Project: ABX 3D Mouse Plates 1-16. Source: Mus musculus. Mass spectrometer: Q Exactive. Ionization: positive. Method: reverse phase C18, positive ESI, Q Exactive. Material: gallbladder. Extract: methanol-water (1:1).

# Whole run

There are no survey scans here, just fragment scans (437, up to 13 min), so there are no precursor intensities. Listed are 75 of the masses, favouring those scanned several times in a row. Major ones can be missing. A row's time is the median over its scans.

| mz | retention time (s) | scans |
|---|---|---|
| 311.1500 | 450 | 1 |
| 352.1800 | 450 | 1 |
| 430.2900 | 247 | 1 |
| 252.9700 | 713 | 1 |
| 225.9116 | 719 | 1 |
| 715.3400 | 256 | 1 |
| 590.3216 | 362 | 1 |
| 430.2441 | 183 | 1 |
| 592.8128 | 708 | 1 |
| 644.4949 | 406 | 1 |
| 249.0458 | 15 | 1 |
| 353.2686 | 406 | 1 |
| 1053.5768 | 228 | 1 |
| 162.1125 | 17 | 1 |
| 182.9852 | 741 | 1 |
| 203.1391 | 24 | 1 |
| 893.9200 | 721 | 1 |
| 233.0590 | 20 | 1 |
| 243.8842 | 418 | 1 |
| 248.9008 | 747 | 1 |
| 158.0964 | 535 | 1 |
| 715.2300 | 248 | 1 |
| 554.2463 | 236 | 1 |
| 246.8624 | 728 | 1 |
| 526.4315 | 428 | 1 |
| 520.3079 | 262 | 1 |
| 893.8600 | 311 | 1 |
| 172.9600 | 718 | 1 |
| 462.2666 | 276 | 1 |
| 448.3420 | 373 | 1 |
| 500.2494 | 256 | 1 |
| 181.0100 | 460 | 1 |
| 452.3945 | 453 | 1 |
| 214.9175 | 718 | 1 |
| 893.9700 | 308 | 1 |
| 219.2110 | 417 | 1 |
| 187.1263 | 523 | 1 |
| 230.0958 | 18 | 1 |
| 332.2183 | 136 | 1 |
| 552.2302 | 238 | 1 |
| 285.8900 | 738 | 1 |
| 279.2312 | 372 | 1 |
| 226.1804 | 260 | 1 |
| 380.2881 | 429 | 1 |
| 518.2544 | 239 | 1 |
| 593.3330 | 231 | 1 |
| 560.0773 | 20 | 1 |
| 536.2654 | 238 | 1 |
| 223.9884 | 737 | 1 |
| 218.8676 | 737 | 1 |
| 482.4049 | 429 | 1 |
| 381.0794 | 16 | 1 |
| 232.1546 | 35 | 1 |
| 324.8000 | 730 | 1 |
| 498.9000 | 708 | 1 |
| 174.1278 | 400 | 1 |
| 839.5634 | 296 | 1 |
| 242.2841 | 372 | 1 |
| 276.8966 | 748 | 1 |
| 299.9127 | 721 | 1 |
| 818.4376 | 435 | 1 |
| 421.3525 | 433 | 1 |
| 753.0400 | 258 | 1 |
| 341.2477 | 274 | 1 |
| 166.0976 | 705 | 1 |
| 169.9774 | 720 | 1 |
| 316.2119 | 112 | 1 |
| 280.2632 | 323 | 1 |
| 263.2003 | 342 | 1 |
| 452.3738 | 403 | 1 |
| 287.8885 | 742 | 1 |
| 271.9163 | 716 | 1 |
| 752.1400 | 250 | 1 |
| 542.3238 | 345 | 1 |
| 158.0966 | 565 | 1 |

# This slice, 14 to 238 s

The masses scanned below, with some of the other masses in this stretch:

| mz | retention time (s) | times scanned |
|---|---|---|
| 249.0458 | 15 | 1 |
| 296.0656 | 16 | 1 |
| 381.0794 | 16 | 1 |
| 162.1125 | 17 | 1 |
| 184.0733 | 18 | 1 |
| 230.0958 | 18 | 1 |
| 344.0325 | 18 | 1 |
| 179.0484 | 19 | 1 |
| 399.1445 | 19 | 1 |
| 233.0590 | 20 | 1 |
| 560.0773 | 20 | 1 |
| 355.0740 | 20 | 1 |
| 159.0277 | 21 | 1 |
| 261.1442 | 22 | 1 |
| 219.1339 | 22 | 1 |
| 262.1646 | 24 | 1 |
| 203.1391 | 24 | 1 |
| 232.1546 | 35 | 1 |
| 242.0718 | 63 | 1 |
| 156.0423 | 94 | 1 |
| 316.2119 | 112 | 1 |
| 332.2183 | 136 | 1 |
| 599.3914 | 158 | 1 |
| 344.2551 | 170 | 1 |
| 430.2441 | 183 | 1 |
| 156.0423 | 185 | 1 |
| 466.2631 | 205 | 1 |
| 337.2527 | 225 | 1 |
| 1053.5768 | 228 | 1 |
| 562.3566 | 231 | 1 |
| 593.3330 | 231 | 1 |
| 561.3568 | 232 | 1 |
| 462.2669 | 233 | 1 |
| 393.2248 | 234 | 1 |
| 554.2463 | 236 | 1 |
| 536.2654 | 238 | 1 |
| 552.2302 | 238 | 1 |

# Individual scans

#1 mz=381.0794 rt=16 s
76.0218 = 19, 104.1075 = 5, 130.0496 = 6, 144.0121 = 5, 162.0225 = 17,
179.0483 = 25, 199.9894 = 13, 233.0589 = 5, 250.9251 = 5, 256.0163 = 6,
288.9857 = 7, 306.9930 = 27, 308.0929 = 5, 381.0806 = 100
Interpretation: Small ions: 130.0496 C5H8NO3+, 104.1075 C5H14NO+. Commonly read as 104.1075 (choline), though other structures fit.

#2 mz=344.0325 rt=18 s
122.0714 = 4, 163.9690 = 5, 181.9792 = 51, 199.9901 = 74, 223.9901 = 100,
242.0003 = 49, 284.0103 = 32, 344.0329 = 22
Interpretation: Precursor loses C6H10O5 to 181.9792. Formula candidates: C17H11ClNO5+, score 0.10.

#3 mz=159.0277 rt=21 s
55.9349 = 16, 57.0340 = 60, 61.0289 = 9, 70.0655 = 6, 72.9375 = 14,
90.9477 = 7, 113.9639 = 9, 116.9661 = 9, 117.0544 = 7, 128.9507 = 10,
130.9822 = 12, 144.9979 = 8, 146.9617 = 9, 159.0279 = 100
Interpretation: Likely inorganic or metal-containing ion. A better scan would help confirm this. (p = 0.78)

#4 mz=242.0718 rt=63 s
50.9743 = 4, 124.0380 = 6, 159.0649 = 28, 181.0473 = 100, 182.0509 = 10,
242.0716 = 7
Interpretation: [M+Na]+ of C9H14O6; best candidate, uncertain: triacetin, CC(=O)OCC(COC(C)=O)OC(C)=O. The selected precursor is its M+1 isotope peak. (p = 0.54)

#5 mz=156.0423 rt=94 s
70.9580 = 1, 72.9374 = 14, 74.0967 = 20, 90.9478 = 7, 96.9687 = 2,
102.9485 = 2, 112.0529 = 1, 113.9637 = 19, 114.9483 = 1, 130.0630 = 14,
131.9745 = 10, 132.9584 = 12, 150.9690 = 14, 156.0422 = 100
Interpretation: Precursor loses C3H9N to 96.9687.

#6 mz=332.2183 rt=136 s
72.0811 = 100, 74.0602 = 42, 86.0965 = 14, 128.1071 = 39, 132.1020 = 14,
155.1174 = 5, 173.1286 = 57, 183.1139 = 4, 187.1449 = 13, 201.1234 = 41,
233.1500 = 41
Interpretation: C15H30N3O5+; most likely C15H29N3O5 as [M+H]+. No structure assigned. (p = 1.00).
Candidates for C15H29N3O5 [M+H]+, with the chance of each:
- Val-Thr-Leu, CC(C)CC(NC(=O)C(NC(=O)C(N)C(C)C)C(C)O)C(=O)O (16%)
- Val-Thr-Ile, CCC(C)C(NC(=O)C(NC(=O)C(N)C(C)C)C(C)O)C(=O)O (6%)
- other (78%)
Peak assignments:
- m/z 72.0811 C4H10N+
- m/z 74.0602 C3H8NO+
- m/z 86.0965 C5H12N+
- m/z 128.1071 C7H14NO+
- m/z 132.1020 C6H14NO2+
- m/z 155.1174 C8H15N2O+
- m/z 173.1286 C8H17N2O2+
- m/z 183.1139 C9H15N2O2+
- m/z 187.1449 C9H19N2O2+
- m/z 201.1234 C9H17N2O3+
- m/z 233.1500 C10H21N2O4+ (C5H9NO lost)

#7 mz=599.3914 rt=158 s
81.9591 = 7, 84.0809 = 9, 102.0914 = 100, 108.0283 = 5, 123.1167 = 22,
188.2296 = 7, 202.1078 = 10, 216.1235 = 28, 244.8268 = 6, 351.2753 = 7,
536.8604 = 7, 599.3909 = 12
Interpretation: Small ions: 123.1167 C9H15+, 102.0914 C5H12NO+, 84.0809 C5H10N+. Formula candidates: C31H55N2O9+, score 0.09.

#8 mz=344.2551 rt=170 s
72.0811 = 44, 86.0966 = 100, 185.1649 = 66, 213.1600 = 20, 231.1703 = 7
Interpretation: C17H34N3O4+; most likely C17H33N3O4 as [M+H]+. No structure assigned. (p = 0.98).
Candidates for C17H33N3O4 [M+H]+, with the chance of each:
- Val-Ile-Ile, CCC(C)C(NC(=O)C(NC(=O)C(N)C(C)C)C(C)CC)C(=O)O (6%)
- Val-Ile-Leu, CCC(C)C(NC(=O)C(N)C(C)C)C(=O)NC(CC(C)C)C(=O)O (4%)
- Val-Leu-Ile, CCC(C)C(NC(=O)C(CC(C)C)NC(=O)C(N)C(C)C)C(=O)O (3%)
- other (87%)
Peak assignments:
- m/z 72.0811 C4H10N+
- m/z 86.0966 C5H12N+
- m/z 185.1649 C10H21N2O+
- m/z 213.1600 C11H21N2O2+
- m/z 231.1703 C11H23N2O3+

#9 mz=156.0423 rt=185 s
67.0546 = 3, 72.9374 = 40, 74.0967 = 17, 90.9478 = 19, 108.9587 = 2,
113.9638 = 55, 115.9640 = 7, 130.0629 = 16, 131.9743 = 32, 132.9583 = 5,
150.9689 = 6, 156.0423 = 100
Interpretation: No confident match or formula.

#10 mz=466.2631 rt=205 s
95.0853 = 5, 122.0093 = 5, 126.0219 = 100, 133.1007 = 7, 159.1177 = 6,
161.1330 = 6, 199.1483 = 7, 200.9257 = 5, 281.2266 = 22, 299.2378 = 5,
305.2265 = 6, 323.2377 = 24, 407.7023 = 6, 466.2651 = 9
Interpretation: The ion is C25H40NO5S+. A better scan would help confirm this. (p = 0.95).
Peak assignments:
- m/z 95.0853 C7H11+
- m/z 122.0093 C2H4NO5+
- m/z 126.0219 C2H8NO3S+
- m/z 133.1007 C10H13+
- m/z 159.1177 C12H15+
- m/z 161.1330 C12H17+
- m/z 199.1483 C15H19+
- m/z 281.2266 C21H29+
- m/z 299.2378 C21H31O+
- m/z 305.2265 C23H29+
- m/z 323.2377 C23H31O+
- m/z 466.2651 C25H40NO5S+ precursor

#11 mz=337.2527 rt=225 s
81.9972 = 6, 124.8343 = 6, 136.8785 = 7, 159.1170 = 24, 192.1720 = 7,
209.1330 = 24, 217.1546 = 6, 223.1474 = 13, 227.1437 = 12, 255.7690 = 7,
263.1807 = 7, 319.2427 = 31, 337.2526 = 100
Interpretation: Tentative composition C24H33O+. (p = 0.83).
Peak assignments:
- m/z 159.1170 C12H15+
- m/z 209.1330 C16H17+
- m/z 223.1474 C17H19+
- m/z 227.1437 C16H19O+
- m/z 319.2427 C24H31+ (H2O lost)
- m/z 337.2526 C24H33O+ precursor

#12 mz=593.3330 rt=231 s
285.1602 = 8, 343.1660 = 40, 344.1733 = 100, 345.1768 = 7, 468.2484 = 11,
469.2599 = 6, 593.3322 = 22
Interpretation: C33H45N4O6+; most likely C33H44N4O6 as [M+H]+. No structure assigned. (p = 0.74). Class: Tetrapyrroles and derivatives.
Candidates for C33H44N4O6 [M+H]+, with the chance of each:
- CCC1=C(C)C(Cc2[nH]c(C=C3N=C(CC4NC(=O)C(C)C4CC)C(C)=C3CCC(=O)O)c(CCC(=O)O)c2C)NC1=O (in silico) (16%)
- other (84%)
Peak assignments:
- m/z 285.1602 C17H21N2O2+
- m/z 343.1660 C19H23N2O4+
- m/z 344.1733 C19H24N2O4+•
- m/z 468.2484 C26H34N3O5+
- m/z 469.2599 C28H37O6+
- m/z 593.3322 C33H45N4O6+ precursor

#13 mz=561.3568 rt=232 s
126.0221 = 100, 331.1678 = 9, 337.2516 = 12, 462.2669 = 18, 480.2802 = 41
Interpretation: Tentative composition C28H53N2O7S+. (p = 0.61).
Candidates for C28H49NO7S [M+NH4]+, with the chance of each:
- CCC1C(O)C2C3CCC(C(C)CCC(=O)NCCS(=O)(=O)O)C3(C)CC(O)C2C2(C)CCC(O)CC12 (11%)
- other (89%)
Peak assignments:
- m/z 126.0221 C2H8NO3S+
- m/z 331.1678 C15H27N2O4S+
- m/z 337.2516 C16H37N2O3S+
- m/z 462.2669 C26H40NO4S+

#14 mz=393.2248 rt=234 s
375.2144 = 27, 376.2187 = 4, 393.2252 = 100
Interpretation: C20H34NaO6+; most likely C20H34O6 as [M+Na]+. No structure assigned. (p = 0.78).
Candidates for C20H34O6 [M+Na]+, with the chance of each:
- 6-keto-PGF1a, CCCCCC(O)C=CC1C(O)CC(O)C1CC(=O)CCCCC(=O)O (43%)
- CCCCCC(O)C=CC1OC(C(O)CC=CCCCC(=O)O)CC1O (11%)
- CC1(O)CC23CC1CCC2C(C)(O)C1CC(O)C(C)(C)C1(O)C(O)C3O (10%)
- CCCCCC(O)C=CC(O)C1CC(O)C(CC=CCCCC(=O)O)O1 (7%)
- other (29%)
Peak assignments:
- m/z 375.2144 C20H32NaO5+ (H2O lost)
- m/z 393.2252 C20H34NaO6+ precursor

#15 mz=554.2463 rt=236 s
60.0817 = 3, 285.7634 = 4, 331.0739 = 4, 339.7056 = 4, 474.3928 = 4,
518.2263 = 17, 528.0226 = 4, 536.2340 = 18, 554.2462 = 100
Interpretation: Tentative composition C30H34F2N3O5+.

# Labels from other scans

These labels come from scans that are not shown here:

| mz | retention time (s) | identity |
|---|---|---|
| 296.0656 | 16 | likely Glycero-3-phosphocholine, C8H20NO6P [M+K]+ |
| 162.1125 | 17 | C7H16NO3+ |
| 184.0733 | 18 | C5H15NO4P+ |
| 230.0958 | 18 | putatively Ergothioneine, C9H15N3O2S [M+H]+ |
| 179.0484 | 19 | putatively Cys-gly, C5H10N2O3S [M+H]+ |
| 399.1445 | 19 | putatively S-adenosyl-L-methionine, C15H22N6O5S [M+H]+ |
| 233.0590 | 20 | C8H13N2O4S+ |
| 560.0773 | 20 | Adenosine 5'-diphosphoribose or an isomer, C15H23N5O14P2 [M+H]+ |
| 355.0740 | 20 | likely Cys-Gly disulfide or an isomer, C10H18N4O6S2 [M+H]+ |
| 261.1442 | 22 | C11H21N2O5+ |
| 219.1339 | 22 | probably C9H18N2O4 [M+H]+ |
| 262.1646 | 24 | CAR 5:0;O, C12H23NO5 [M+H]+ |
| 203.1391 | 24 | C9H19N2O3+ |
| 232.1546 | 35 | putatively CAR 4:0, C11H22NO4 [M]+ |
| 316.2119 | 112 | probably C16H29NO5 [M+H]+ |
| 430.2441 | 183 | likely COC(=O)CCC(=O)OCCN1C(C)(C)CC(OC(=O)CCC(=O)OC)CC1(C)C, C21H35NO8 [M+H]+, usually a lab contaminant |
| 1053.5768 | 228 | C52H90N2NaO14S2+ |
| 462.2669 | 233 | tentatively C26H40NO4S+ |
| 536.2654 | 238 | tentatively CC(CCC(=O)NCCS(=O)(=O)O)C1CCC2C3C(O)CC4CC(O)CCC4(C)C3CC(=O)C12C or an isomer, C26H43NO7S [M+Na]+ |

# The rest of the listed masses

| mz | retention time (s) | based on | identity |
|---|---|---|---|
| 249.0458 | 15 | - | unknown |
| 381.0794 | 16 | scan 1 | unknown |
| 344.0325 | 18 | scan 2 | unknown |
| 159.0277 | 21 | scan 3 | probably an inorganic or metal-containing ion |
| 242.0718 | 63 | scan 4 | perhaps an isotope peak of C9H14NaO6+ |
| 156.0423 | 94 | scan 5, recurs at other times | unknown (perhaps background, or a peak's tail) |
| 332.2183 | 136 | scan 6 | probably C15H29N3O5 [M+H]+ |
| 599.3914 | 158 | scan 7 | unknown |
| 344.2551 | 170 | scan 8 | probably C17H33N3O4 [M+H]+ |
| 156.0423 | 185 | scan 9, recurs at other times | unknown (perhaps background, or a peak's tail) |
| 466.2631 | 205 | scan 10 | probably C25H40NO5S+ |
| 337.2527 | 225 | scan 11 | tentatively C24H33O+ |
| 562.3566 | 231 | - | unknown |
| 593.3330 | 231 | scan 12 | probably C33H44N4O6 [M+H]+ |
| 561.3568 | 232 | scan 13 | tentatively C28H53N2O7S+ |
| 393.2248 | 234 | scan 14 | probably C20H34O6 [M+Na]+ |
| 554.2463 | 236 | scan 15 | tentatively C30H34F2N3O5+ |
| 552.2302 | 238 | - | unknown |